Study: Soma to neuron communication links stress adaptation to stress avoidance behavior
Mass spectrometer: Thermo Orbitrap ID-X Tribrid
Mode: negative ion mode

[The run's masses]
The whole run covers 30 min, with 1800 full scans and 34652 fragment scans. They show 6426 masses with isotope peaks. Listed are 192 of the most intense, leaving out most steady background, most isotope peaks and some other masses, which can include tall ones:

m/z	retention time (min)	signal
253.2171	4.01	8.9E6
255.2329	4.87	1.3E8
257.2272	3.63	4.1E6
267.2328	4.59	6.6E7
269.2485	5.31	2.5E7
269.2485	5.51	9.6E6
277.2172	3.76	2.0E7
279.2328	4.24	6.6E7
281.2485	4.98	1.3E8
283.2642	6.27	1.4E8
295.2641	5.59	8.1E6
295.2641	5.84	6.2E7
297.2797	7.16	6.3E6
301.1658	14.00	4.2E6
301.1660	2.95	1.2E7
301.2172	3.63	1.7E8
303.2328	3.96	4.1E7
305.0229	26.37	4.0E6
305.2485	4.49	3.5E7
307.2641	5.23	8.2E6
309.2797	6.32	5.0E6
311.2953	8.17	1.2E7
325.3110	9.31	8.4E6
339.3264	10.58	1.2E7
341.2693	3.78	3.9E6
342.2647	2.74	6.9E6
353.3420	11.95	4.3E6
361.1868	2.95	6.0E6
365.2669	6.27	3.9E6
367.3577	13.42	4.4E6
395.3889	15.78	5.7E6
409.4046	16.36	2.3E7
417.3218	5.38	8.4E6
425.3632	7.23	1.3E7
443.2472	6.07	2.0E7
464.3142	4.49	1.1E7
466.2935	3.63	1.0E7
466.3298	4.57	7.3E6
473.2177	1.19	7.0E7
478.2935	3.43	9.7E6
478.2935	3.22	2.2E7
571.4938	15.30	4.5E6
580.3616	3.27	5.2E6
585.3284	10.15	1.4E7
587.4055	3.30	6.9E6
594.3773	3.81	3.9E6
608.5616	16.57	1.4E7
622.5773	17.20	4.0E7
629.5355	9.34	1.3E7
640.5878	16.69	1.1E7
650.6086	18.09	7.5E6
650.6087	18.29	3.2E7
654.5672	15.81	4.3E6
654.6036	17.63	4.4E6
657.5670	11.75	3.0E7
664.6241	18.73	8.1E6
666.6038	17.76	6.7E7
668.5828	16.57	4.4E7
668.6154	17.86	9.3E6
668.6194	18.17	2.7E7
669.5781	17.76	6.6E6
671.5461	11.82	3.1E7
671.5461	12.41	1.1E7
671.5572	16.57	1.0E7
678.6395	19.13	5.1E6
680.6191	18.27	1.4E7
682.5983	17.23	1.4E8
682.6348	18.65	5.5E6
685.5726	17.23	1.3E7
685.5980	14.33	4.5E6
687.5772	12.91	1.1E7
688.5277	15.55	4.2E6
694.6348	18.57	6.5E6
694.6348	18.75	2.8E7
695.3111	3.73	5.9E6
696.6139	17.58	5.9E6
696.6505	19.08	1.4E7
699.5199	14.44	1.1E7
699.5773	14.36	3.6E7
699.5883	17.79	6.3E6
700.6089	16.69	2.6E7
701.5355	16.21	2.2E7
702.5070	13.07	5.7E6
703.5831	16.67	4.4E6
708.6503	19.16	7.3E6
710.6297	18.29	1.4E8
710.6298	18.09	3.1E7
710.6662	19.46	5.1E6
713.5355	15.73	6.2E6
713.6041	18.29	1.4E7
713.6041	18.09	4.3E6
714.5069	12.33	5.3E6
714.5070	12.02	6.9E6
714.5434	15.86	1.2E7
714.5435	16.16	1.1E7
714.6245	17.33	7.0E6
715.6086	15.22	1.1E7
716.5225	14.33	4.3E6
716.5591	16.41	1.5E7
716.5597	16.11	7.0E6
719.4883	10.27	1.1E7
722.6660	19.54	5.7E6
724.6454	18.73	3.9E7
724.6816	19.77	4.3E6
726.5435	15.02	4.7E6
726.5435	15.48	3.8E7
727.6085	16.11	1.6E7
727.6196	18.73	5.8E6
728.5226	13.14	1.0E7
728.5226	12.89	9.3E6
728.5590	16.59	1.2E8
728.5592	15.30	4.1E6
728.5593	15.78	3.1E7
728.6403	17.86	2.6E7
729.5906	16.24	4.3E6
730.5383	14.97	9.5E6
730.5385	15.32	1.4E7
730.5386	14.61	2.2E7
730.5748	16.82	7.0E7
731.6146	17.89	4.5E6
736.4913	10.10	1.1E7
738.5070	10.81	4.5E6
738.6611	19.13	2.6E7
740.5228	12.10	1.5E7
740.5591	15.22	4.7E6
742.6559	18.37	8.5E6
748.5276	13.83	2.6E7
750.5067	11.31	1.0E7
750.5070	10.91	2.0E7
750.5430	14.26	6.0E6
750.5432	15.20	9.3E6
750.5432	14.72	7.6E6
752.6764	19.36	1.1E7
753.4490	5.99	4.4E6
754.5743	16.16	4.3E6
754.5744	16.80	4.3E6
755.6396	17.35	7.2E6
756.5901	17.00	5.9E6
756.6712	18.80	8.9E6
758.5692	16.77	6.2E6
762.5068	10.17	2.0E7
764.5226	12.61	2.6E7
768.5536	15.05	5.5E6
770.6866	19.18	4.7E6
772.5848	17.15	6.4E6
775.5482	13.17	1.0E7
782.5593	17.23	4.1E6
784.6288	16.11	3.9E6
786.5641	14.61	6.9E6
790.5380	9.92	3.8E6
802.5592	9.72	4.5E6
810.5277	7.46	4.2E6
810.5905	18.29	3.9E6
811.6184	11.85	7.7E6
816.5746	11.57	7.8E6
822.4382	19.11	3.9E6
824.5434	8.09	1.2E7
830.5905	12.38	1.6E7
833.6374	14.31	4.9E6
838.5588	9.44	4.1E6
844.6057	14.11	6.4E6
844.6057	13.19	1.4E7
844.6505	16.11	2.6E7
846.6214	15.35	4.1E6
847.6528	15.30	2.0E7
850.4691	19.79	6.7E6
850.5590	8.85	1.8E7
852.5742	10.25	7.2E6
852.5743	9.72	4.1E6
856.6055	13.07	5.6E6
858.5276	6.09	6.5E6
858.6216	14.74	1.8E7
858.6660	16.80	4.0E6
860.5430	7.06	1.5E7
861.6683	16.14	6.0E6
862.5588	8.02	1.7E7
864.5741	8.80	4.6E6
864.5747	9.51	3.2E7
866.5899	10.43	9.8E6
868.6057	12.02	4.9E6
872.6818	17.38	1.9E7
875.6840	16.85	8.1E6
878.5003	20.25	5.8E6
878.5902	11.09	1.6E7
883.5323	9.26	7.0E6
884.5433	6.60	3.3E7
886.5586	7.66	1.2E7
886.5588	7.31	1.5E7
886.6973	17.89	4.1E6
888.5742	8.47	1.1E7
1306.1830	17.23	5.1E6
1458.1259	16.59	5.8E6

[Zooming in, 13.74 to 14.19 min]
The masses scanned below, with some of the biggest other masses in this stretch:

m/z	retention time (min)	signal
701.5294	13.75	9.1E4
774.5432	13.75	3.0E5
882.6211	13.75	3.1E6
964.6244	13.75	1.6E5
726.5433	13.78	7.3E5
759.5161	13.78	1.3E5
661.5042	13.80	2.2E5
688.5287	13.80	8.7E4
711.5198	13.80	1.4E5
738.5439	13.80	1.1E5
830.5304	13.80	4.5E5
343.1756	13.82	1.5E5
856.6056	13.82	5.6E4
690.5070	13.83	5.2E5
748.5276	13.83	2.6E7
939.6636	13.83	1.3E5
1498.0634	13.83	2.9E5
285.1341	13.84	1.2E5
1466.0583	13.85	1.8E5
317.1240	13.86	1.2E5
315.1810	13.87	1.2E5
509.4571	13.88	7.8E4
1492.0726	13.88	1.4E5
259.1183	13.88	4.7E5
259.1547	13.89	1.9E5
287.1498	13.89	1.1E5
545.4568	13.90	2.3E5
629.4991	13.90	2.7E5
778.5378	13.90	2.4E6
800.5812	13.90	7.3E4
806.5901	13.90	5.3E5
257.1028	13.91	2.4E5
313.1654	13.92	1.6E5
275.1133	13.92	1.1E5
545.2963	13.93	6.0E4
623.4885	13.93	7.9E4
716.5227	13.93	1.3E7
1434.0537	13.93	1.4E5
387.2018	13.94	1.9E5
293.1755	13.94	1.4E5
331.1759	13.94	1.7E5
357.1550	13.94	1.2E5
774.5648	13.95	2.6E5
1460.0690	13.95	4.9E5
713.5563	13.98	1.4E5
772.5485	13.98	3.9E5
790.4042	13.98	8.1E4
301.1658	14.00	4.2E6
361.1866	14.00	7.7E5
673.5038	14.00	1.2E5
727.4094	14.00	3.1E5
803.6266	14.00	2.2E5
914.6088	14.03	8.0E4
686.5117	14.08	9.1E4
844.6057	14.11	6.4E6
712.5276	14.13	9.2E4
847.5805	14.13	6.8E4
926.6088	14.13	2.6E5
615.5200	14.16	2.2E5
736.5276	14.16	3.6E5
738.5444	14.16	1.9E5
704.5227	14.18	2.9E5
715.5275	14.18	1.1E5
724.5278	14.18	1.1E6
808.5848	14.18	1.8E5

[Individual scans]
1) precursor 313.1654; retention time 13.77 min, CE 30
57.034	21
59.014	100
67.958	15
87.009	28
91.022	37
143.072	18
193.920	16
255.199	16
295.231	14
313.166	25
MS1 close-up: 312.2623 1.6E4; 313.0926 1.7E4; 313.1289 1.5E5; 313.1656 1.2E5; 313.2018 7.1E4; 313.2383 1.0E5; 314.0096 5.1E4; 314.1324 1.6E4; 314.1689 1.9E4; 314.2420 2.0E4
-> Best ion formula, uncertain: C16H25O6-. This scan alone may not settle the call. The spectrum may be mixed.
Assigned peaks:
313.166: precursor
143.072: C7H11O3-
87.009: C3H3O3-
59.014: C2H3O2-
57.034: C3H5O-

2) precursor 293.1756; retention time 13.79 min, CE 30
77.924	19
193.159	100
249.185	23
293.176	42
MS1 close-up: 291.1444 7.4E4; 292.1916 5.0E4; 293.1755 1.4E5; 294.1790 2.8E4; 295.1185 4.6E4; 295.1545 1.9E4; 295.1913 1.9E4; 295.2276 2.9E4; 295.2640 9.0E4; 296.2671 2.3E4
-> Ion C17H25O4-, likely [M-H]- of C17H26O4; structure open.
Assigned peaks:
293.176: precursor
193.159: C13H21O-

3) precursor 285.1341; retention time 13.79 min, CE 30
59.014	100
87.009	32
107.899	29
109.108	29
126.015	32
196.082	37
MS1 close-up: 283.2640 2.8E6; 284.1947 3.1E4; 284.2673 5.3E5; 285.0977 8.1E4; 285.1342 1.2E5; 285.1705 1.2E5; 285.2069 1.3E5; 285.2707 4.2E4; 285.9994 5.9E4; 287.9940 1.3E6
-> Best ion formula, uncertain: C14H21O6-. The spectrum may be mixed.
Assigned peaks:
87.009: C3H3O3-
59.014: C2H3O2-

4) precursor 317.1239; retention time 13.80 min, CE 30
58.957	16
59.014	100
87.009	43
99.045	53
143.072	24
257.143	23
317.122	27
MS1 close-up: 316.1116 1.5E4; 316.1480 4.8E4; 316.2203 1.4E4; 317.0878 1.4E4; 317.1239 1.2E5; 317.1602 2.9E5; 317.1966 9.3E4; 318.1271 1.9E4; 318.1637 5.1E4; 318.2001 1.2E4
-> Ion formula C14H21O8-; adduct and structure open.
Assigned peaks:
317.122: precursor
143.072: C7H11O3-
99.045: C5H7O2-
87.009: C3H3O3-
59.014: C2H3O2-

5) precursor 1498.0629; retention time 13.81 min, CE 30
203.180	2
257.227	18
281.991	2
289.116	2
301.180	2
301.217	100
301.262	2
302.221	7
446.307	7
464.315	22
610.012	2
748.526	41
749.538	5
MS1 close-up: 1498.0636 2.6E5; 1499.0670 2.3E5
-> Ion formula C86H151N2O14P2-; adduct and structure open. Class: Glycerophospholipids. Another ion of the same compound would help confirm this.
Assigned peaks:
446.307: C30H40NO2-
257.227: C19H29-

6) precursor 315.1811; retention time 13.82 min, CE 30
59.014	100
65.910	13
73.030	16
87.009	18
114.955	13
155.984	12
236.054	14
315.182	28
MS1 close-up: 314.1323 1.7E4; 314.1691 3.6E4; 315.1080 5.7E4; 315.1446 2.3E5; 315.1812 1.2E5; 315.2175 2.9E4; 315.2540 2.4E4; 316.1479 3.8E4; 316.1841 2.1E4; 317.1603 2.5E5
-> Ion formula C16H27O6-; adduct and structure open.
Assigned peaks:
315.182: precursor
87.009: C3H3O3-
73.030: C3H5O2-
59.014: C2H3O2-

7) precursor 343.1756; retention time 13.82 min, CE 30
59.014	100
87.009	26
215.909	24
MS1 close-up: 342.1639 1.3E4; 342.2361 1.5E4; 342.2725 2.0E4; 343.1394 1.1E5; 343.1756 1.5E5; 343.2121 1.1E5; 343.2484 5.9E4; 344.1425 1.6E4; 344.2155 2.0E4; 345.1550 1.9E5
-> Ion formula C17H27O7-; adduct and structure open.
Assigned peaks:
87.009: C3H3O3-
59.014: C2H3O2-

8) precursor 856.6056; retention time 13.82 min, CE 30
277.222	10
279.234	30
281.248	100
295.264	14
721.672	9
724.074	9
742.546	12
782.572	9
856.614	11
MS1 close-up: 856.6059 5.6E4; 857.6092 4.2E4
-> Fragments are those of a phosphatidylcholine. Mass fits PC 18:2_19:1, C45H84NO8P, as [M+CH3COO]-.
Assigned peaks:
856.614: precursor
782.572: C44H81NO8P- (loss of C3H6O2)
295.264: C19H35O2-
281.248: C18H33O2-

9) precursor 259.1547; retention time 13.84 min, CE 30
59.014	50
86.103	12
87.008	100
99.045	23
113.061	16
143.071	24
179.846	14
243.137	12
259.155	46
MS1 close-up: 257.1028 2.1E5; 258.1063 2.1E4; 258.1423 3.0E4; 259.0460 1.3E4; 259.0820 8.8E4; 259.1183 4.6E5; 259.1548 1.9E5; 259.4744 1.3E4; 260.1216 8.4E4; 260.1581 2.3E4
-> Ion formula C13H23O5-; adduct and structure open.
Assigned peaks:
259.155: precursor
143.071: C7H11O3-
113.061: C6H9O2-
99.045: C5H7O2-
87.008: C3H3O3-
59.014: C2H3O2-

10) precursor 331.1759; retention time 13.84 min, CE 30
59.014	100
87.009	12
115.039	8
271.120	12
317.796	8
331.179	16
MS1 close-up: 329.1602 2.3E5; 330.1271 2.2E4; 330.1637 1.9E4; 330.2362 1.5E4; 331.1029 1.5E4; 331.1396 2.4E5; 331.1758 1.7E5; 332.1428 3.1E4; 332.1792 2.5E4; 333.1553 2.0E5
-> Ion formula C16H27O7-; adduct and structure open.
Assigned peaks:
331.179: precursor
115.039: C5H7O3-
87.009: C3H3O3-
59.014: C2H3O2-

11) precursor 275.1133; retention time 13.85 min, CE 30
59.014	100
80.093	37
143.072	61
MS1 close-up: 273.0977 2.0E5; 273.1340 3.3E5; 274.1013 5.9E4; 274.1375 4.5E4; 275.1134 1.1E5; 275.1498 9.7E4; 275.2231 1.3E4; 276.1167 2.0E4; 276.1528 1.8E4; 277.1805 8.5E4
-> Ion formula C12H19O7-; adduct and structure open.
Assigned peaks:
143.072: C7H11O3-
59.014: C2H3O2-

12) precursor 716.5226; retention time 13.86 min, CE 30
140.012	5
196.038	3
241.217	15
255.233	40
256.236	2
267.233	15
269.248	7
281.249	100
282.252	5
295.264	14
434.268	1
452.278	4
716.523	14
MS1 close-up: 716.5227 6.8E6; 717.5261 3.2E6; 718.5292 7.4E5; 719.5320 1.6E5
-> Fragments are those of a phosphatidylethanolamine. Mass fits PE 34:1, C39H76NO8P, as [M-H]-.
Assigned peaks:
716.523: precursor
452.278: C21H43NO7P-
295.264: C19H35O2-
281.249: C18H33O2-
269.248: C17H33O2-
267.233: C17H31O2-
255.233: C16H31O2-
241.217: C15H29O2-
140.012: C2H7NO4P-

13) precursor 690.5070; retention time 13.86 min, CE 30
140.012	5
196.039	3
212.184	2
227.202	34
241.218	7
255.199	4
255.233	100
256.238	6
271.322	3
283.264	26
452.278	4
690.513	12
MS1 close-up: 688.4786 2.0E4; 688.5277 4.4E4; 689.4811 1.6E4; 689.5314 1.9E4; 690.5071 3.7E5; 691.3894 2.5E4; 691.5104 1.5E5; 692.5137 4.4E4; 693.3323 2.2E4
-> phosphatidylethanolamine; PE 16:0_16:0; C37H74NO8P; [M-H]-.
Assigned peaks:
690.513: precursor
283.264: C18H35O2-
255.233: C16H31O2-
241.218: C15H29O2-
227.202: C14H27O2-
140.012: C2H7NO4P-

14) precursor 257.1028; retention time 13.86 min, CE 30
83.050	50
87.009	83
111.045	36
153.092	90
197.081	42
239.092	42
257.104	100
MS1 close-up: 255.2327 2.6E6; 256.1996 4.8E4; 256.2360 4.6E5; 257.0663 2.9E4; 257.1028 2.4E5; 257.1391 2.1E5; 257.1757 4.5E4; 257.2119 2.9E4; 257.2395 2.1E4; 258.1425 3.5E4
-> Ion formula C12H17O6-; adduct and structure open.
Assigned peaks:
257.104: precursor
239.092: C12H15O5- (loss of H2O)
153.092: C9H13O2-
111.045: C6H7O2-
87.009: C3H3O3-
83.050: C5H7O-

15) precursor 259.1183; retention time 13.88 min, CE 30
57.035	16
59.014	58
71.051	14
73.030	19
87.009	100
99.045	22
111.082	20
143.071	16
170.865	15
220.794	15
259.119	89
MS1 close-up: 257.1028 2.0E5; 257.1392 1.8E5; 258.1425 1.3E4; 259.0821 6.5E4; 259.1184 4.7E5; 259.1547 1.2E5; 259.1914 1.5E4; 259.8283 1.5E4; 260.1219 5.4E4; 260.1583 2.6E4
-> Ion formula C12H19O6-; adduct and structure open.
Assigned peaks:
259.119: precursor
143.071: C7H11O3-
111.082: C7H11O-
99.045: C5H7O2-
87.009: C3H3O3-
73.030: C3H5O2-
71.051: C4H7O-
59.014: C2H3O2-
57.035: C3H5O-

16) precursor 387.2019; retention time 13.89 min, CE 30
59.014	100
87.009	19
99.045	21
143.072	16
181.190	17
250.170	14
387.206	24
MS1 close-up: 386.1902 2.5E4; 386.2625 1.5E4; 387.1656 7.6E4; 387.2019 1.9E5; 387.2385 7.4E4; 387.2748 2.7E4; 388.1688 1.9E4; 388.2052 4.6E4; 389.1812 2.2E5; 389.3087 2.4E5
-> Ion formula C19H31O8-; adduct and structure open.
Assigned peaks:
387.206: precursor
143.072: C7H11O3-
99.045: C5H7O2-
87.009: C3H3O3-
59.014: C2H3O2-

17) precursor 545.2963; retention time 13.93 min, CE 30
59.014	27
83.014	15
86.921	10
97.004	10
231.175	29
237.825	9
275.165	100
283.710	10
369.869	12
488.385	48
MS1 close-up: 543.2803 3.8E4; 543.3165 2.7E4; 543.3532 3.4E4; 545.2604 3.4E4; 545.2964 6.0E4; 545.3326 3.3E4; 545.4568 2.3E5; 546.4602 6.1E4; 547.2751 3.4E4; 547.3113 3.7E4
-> Unassigned. The spectrum may be mixed.

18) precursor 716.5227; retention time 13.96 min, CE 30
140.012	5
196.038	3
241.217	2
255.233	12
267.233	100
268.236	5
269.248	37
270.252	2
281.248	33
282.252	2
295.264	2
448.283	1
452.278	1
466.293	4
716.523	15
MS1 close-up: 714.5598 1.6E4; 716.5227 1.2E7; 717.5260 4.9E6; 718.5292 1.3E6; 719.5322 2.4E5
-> Level 3: PE 17:0_17:1 | C39H76NO8P | [M-H]-.
Assigned peaks:
716.523: precursor
466.293: C22H45NO7P-
281.248: C18H33O2-
269.248: C17H33O2-
267.233: C17H31O2-
255.233: C16H31O2-
140.012: C2H7NO4P-

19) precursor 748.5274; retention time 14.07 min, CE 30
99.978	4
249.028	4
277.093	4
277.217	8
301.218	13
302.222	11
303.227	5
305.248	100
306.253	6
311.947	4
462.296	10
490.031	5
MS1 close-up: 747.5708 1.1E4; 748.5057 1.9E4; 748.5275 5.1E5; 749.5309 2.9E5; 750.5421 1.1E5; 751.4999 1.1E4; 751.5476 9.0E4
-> A weak lead: PE O-38:6, C43H76NO7P, [M-H]-.
Assigned peaks:
305.248: C20H33O2-
277.217: C18H29O2-

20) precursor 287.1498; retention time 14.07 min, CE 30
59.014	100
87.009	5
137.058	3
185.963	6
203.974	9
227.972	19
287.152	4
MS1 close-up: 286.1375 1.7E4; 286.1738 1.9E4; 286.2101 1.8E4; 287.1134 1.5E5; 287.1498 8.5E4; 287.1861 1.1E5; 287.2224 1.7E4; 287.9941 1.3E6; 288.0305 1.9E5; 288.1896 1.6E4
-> Best ion formula, uncertain: C14H23O6-. The spectrum may be mixed.
Assigned peaks:
287.152: precursor
87.009: C3H3O3-
59.014: C2H3O2-

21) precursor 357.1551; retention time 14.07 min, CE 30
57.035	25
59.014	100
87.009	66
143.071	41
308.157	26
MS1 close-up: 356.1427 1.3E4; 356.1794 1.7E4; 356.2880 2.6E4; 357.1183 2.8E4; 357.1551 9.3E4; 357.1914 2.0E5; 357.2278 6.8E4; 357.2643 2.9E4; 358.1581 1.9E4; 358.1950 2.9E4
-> Best ion formula, uncertain: C17H25O8-. The spectrum may be mixed.
Assigned peaks:
143.071: C7H11O3-
87.009: C3H3O3-
59.014: C2H3O2-
57.035: C3H5O-

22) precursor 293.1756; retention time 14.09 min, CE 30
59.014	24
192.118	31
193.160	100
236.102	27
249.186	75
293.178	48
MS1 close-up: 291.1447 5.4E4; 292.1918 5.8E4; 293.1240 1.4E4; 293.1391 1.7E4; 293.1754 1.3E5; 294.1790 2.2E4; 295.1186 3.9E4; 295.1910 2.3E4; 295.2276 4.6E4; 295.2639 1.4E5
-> Ion C17H25O4-, likely [M-H]- of C17H26O4; structure open.
Assigned peaks:
293.178: precursor
249.186: C16H25O2- (loss of CO2)
193.160: C13H21O-
59.014: C2H3O2-

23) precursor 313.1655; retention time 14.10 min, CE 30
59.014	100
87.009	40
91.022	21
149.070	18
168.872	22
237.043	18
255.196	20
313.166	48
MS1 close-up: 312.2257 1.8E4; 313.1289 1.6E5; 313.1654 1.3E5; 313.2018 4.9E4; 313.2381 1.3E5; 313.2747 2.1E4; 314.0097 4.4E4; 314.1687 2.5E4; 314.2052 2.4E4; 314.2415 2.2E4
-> Best ion formula, uncertain: C16H25O6-. This scan alone may not settle the call. The spectrum may be mixed.
Assigned peaks:
313.166: precursor
87.009: C3H3O3-
59.014: C2H3O2-

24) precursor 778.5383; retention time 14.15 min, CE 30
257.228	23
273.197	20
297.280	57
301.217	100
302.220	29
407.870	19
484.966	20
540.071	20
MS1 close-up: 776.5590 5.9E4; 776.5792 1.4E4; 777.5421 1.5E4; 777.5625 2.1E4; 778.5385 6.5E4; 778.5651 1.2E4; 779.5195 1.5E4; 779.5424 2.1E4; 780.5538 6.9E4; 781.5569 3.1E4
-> Ion C44H77NO8P-, likely [M-H]- of C44H78NO8P; structure open. Class: Glycerophospholipids.
Assigned peaks:
301.217: C20H29O2-
297.280: C19H37O2-

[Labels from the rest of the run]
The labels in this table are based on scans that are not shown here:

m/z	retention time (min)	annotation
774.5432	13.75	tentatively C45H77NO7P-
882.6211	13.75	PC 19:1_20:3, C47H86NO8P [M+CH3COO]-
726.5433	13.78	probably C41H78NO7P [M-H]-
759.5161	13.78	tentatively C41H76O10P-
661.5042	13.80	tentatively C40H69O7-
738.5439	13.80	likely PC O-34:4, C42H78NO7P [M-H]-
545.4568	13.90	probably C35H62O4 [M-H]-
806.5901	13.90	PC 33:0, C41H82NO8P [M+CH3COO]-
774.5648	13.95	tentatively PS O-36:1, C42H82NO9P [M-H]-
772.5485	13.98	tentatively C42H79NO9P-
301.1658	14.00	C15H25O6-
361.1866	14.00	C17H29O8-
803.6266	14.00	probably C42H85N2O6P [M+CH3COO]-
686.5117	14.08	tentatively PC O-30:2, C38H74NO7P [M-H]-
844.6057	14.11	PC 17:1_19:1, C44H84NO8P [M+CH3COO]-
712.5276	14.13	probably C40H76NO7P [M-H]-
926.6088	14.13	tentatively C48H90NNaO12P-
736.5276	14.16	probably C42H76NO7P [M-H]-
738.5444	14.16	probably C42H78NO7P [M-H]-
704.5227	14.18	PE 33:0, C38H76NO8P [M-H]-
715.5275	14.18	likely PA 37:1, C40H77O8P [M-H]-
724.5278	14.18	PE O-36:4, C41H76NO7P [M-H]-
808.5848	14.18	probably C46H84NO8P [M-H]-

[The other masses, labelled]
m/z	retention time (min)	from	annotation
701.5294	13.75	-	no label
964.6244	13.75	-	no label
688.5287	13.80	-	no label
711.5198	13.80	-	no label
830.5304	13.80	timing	probably [M-H+CH3COONa]- of the molecule that gives 748.5276 (tentatively PE O-38:6)
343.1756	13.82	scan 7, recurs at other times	C17H27O7- (perhaps background, or a peak's tail)
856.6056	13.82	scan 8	PC 18:2_19:1, C45H84NO8P [M+CH3COO]-
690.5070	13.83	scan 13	PE 16:0_16:0, C37H74NO8P [M-H]-
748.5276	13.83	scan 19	tentatively PE O-38:6, C43H76NO7P [M-H]-
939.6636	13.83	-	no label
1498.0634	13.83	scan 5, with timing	probably [2M-H]- of the molecule that gives 748.5276 (tentatively PE O-38:6)
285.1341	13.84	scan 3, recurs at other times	tentatively C14H21O6- (the spectrum may be mixed) (perhaps background, or a peak's tail)
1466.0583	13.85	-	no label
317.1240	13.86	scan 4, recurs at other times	C14H21O8- (perhaps background, or a peak's tail)
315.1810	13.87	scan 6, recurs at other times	C16H27O6- (perhaps background, or a peak's tail)
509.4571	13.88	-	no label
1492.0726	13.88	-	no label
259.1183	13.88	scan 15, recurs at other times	C12H19O6- (perhaps background, or a peak's tail)
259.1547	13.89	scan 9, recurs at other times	C13H23O5- (perhaps background, or a peak's tail)
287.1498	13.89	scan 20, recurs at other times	tentatively C14H23O6- (the spectrum may be mixed) (perhaps background, or a peak's tail)
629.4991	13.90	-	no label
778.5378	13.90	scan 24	probably C44H78NO8P [M-H]-
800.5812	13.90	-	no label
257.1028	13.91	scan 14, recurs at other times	C12H17O6- (perhaps background, or a peak's tail)
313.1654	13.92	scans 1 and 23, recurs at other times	tentatively C16H25O6- (the spectrum may be mixed) (perhaps background, or a peak's tail)
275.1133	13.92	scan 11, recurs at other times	C12H19O7- (perhaps background, or a peak's tail)
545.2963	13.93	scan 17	no label
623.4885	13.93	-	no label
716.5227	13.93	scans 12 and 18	PE 34:1, C39H76NO8P [M-H]-
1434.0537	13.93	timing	probably [2M-H]- of the molecule that gives 716.5227 (PE 34:1)
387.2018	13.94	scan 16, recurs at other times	C19H31O8- (perhaps background, or a peak's tail)
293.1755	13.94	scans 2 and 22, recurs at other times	probably C17H26O4 [M-H]- (perhaps background, or a peak's tail)
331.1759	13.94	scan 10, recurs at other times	C16H27O7- (perhaps background, or a peak's tail)
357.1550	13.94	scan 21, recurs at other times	tentatively C17H25O8- (the spectrum may be mixed) (perhaps background, or a peak's tail)
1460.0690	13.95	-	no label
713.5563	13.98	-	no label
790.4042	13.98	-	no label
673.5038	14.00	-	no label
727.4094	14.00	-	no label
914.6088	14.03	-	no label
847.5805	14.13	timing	probably [M+NO3]- of the molecule that gives 844.6057 (PC 17:1_19:1)
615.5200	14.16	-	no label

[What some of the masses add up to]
- At 13.83 min, 3 masses probably come from one molecule, tentatively PE O-38:6 (C43H76NO7P): 748.5276 [M-H]-, 830.5304 [M-H+CH3COONa]- and 1498.0634 [2M-H]-.
- At 13.93 min, 2 masses probably come from one molecule, PE 34:1 (C39H76NO8P): 716.5227 [M-H]- and 1434.0537 [2M-H]-.
- At 14.11 min, 2 masses probably come from one molecule, PC 17:1_19:1 (C44H84NO8P): 844.6057 [M+CH3COO]- and 847.5805 [M+NO3]-.